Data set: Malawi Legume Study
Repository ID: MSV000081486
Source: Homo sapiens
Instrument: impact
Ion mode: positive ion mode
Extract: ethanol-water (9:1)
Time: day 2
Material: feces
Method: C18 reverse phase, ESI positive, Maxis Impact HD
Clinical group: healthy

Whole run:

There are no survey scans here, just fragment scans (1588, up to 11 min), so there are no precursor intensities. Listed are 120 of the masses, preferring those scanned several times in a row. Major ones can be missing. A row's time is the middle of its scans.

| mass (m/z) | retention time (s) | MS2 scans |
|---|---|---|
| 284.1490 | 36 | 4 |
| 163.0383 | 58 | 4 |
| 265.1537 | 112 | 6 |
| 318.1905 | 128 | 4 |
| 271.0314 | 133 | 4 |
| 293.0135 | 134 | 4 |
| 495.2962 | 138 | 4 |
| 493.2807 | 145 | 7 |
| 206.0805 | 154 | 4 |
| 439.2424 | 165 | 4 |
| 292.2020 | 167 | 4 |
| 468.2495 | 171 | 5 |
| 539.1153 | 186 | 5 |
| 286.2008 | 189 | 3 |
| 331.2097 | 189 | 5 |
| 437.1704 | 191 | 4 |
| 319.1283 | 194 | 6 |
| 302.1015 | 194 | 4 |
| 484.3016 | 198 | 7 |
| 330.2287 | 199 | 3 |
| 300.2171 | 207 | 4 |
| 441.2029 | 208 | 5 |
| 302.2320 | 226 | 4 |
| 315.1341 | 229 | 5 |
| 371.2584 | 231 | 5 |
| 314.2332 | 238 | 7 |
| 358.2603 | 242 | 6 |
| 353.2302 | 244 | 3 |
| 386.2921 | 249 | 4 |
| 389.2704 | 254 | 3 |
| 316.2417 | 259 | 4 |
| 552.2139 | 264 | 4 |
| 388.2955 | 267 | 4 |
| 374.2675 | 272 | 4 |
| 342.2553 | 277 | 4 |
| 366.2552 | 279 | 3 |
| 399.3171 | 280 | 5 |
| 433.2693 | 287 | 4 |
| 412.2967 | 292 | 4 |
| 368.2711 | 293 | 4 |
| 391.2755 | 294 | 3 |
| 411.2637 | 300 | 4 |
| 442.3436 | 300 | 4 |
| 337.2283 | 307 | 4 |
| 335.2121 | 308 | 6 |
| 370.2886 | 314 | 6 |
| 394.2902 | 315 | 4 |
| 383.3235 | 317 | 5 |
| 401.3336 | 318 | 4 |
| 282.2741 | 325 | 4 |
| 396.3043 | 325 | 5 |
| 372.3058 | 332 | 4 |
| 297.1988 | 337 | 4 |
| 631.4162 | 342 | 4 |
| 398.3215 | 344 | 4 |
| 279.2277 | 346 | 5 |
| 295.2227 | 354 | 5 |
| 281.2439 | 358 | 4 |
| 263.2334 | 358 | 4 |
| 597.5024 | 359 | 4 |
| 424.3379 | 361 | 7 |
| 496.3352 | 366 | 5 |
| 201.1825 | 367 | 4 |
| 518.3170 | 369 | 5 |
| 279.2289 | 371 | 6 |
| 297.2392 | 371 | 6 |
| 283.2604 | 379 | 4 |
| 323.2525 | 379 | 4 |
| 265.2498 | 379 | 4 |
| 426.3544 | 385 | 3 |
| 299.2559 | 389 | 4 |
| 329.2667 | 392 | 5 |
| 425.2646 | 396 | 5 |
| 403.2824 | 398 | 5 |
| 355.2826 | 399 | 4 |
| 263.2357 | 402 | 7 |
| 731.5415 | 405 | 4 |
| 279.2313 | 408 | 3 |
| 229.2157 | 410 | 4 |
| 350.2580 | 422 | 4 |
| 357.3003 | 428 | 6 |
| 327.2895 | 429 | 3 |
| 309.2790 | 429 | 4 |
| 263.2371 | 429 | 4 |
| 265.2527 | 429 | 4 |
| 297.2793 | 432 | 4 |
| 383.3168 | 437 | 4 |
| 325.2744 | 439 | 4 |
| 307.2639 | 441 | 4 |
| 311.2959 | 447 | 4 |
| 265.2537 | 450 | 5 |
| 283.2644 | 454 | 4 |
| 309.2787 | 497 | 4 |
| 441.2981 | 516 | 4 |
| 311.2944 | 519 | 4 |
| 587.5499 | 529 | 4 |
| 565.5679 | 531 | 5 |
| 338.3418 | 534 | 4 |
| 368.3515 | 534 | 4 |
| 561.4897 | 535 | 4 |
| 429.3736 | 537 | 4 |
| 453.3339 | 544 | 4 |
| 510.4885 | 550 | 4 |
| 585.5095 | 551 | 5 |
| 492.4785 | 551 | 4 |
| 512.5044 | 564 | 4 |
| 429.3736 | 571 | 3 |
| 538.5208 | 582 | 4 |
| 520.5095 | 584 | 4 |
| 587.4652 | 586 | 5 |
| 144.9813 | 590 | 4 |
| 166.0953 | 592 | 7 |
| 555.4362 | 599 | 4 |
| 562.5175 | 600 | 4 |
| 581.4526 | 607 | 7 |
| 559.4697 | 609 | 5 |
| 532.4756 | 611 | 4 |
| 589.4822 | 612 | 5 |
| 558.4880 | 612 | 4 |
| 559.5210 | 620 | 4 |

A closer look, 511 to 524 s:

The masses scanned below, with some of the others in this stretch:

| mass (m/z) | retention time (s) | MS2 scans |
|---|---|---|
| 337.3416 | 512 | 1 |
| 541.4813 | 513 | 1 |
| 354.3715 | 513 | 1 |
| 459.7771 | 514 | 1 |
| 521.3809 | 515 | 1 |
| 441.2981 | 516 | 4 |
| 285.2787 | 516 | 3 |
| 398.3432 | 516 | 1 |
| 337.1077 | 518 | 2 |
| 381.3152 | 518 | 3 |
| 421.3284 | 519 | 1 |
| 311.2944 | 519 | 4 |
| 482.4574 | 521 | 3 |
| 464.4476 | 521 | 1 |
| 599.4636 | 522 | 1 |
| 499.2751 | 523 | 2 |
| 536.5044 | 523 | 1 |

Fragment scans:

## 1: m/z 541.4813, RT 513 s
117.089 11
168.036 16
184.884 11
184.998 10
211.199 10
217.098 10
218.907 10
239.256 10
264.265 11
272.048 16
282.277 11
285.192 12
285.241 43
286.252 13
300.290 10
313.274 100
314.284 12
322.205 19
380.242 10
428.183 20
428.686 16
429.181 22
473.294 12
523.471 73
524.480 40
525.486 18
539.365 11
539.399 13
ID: Precursor loses H2O to 523.471. Likely formula C33H64O5 ([M+H]+, ion C33H65O5+).

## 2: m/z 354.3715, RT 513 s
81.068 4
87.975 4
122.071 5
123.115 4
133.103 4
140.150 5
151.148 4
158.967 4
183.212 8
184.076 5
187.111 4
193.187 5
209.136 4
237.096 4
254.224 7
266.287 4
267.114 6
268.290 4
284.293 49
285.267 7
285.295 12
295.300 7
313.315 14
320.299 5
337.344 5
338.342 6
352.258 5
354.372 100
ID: Precursor loses NH3 to 337.344. Tentative composition C23H48NO+.

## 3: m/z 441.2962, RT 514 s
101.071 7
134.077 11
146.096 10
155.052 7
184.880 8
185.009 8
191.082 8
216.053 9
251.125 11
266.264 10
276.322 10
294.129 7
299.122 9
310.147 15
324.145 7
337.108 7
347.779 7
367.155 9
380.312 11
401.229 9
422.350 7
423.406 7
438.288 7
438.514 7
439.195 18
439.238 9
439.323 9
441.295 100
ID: Tentative composition C26H42NaO4+. This ion alone may not settle the call.

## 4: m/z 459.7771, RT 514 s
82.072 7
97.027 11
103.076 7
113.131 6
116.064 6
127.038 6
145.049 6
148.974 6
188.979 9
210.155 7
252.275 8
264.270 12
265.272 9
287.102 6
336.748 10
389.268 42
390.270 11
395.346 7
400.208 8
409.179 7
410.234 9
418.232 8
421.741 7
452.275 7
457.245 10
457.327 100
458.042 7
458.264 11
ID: Small ions: 113.131 C8H17+.

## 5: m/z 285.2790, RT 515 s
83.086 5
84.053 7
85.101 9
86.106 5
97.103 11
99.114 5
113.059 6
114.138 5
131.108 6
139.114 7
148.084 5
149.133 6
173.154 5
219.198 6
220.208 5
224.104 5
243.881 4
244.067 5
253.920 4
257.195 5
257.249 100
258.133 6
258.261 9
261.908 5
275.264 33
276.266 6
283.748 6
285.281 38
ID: Composition C18H37O2+; not identified further.

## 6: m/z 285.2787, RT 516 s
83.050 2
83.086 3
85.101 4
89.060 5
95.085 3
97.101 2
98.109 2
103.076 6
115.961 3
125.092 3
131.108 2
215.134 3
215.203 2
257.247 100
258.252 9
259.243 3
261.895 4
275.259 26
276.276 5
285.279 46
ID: Precursor loses C2H4 to 257.247. [M+H]+ of C18H36O2; a weak lead is ethyl hexadecanoate, CCCCCCCCCCCCCCCC(=O)OCC or something close to it. Confidence 0.70. Likely class: Fatty Acyls.

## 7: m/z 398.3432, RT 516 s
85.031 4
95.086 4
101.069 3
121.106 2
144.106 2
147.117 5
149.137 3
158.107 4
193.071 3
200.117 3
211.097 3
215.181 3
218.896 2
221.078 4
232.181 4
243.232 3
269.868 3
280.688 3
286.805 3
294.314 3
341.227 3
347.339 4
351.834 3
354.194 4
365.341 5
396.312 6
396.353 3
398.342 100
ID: Tentative composition C27H44NO+. This scan alone may not settle the call.

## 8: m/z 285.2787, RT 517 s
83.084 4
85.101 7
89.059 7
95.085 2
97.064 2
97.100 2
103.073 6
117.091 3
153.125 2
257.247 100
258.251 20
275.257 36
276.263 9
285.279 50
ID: Precursor loses C2H4 to 257.247. [M+H]+ of C18H36O2; probably ethyl hexadecanoate, CCCCCCCCCCCCCCCC(=O)OCC or a near isomer. Confidence 0.71. Likely class: Fatty Acyls.

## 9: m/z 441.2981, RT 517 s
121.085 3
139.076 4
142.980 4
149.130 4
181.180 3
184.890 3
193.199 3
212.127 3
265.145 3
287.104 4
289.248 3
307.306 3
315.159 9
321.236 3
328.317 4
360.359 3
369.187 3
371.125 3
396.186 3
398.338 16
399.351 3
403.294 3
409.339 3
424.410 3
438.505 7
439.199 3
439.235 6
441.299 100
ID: Tentative composition C26H42NaO4+. This ion alone may not settle the call.

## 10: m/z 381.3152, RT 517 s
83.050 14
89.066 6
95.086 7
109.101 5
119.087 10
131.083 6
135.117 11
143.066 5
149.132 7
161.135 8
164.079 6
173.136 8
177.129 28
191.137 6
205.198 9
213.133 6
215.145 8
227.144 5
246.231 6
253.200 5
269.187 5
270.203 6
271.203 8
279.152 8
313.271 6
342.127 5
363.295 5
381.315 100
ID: Tentative composition C27H41O+. This scan alone may not settle the call.

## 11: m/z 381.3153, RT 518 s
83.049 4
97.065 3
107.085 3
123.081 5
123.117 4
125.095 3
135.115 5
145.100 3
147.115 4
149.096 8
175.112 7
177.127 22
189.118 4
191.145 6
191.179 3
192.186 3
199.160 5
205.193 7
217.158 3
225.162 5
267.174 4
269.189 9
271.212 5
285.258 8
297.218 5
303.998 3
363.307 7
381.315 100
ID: Tentative composition C27H41O+. Confidence 0.57.
Candidates for C27H40O [M+H]+, with the chance of each:
- C=C(C)CCCC(C)C1CCC2C3=CCC4=CC(=O)CCC4(C)C3CCC21C, p=14%
- CC(C)=CCCC(C)C1CCC2C3=CCC4=CC(=O)CCC4(C)C3CCC21C, p=9%
- CC(C)=CCCC(C)C1CCC2C3C=CC4=CC(=O)CCC4(C)C3CCC12C, p=9%
- something else, p=68%

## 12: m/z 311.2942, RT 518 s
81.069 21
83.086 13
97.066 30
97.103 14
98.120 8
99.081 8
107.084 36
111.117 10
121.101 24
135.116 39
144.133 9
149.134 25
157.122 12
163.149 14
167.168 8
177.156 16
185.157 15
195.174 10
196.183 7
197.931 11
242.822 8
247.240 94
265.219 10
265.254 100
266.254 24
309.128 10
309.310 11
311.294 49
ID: Composition C20H39O2+; not identified further.

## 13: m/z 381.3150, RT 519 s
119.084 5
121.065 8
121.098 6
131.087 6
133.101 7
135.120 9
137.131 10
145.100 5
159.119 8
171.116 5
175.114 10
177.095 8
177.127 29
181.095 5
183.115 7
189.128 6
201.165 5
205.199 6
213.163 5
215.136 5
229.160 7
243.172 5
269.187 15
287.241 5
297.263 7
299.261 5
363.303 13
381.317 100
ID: Precursor loses H2O to 363.303. Small ions: 171.116 C13H15+, 145.100 C11H13+, 133.101 C10H13+, 121.065 C8H9O+, 119.084 C9H11+.

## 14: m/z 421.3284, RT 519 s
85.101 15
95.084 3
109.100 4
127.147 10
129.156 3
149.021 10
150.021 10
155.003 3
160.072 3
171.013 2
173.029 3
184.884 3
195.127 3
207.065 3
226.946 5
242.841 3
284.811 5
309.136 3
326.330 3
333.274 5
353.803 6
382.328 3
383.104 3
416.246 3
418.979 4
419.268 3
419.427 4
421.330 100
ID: Tentative composition C26H45O4+. This scan alone may not settle the call.

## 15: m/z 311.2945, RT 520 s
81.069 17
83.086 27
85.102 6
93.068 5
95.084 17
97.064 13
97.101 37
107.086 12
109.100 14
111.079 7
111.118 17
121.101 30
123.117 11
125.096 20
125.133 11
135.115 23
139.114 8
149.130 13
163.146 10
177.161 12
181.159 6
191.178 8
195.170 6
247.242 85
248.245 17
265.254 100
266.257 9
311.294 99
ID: Composition C20H39O2+; not identified further. Confidence 1.00. Likely class: Fatty Acyls.

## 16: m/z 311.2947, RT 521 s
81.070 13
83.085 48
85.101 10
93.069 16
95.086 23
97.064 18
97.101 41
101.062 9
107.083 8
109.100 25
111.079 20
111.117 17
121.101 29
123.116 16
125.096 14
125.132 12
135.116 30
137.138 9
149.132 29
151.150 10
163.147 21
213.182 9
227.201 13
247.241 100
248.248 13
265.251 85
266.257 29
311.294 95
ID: [M+H]+ of FA 18:1 ethyl ester, C20H38O2; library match, given at the level the spectrum supports. Class: fatty acid ester.

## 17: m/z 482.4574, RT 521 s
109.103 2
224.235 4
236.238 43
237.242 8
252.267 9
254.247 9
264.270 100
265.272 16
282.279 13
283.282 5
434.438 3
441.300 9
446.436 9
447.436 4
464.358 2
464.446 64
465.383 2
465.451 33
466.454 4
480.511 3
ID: Level 3: Cer 30:1;O2 | C30H59NO3 | [M+H]+. Only the total of carbons and double bonds is known.

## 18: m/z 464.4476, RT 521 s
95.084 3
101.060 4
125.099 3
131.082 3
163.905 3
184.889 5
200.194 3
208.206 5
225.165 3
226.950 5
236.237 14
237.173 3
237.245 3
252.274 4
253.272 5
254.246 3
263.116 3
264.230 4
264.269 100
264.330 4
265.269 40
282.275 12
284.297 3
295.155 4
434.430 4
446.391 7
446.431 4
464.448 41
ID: Appears at about the same time as scan 17, and together they fit one molecule, C30H59NO3, as [M+H]+ there and [M+H-H2O]+ here. The ion is then C30H58NO2+.

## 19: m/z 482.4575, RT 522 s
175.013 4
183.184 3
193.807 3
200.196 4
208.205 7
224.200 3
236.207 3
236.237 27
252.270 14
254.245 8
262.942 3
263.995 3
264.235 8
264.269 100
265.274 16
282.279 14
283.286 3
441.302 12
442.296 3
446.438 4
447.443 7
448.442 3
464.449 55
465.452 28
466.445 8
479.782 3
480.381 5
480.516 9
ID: [M+H]+ of Cer 18:1;O2/12:0, C30H59NO3 (rule-based lipid annotation).

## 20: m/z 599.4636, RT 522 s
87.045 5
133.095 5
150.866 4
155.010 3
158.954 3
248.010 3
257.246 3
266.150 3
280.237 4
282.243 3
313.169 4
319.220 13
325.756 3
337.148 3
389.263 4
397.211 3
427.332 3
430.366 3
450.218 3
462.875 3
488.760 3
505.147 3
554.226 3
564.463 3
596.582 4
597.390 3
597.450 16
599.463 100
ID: Tentative composition C38H63O5+. This scan alone may not settle the call.

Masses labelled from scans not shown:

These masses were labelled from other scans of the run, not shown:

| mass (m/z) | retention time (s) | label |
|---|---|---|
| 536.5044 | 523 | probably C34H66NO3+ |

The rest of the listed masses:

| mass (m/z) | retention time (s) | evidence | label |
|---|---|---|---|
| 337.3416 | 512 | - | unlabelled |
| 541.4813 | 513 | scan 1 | probably C33H64O5 [M+H]+ |
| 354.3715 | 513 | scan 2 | tentatively C23H48NO+ |
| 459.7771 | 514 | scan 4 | unlabelled |
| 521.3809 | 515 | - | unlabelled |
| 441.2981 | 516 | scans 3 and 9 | tentatively C26H42NaO4+ |
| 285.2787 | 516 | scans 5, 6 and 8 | likely ethyl hexadecanoate or an isomer, C18H36O2 [M+H]+ |
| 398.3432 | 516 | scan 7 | tentatively C27H44NO+ |
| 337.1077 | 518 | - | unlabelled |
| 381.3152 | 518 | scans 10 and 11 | tentatively C27H41O+ |
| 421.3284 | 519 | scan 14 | tentatively C26H45O4+ |
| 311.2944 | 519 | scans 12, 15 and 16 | putatively FA 18:1 ethyl ester, C20H38O2 [M+H]+ |
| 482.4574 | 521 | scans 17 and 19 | Cer 30:1;O2, C30H59NO3 [M+H]+ |
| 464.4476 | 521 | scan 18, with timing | probably [M+H-H2O]+ of the molecule that gives 482.4574 (Cer 30:1;O2) |
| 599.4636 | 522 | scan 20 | tentatively C38H63O5+ |
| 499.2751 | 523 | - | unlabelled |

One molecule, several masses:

- At 521 s, 2 masses probably come from one molecule, Cer 30:1;O2 (C30H59NO3): 482.4574 [M+H]+ and 464.4476 [M+H-H2O]+.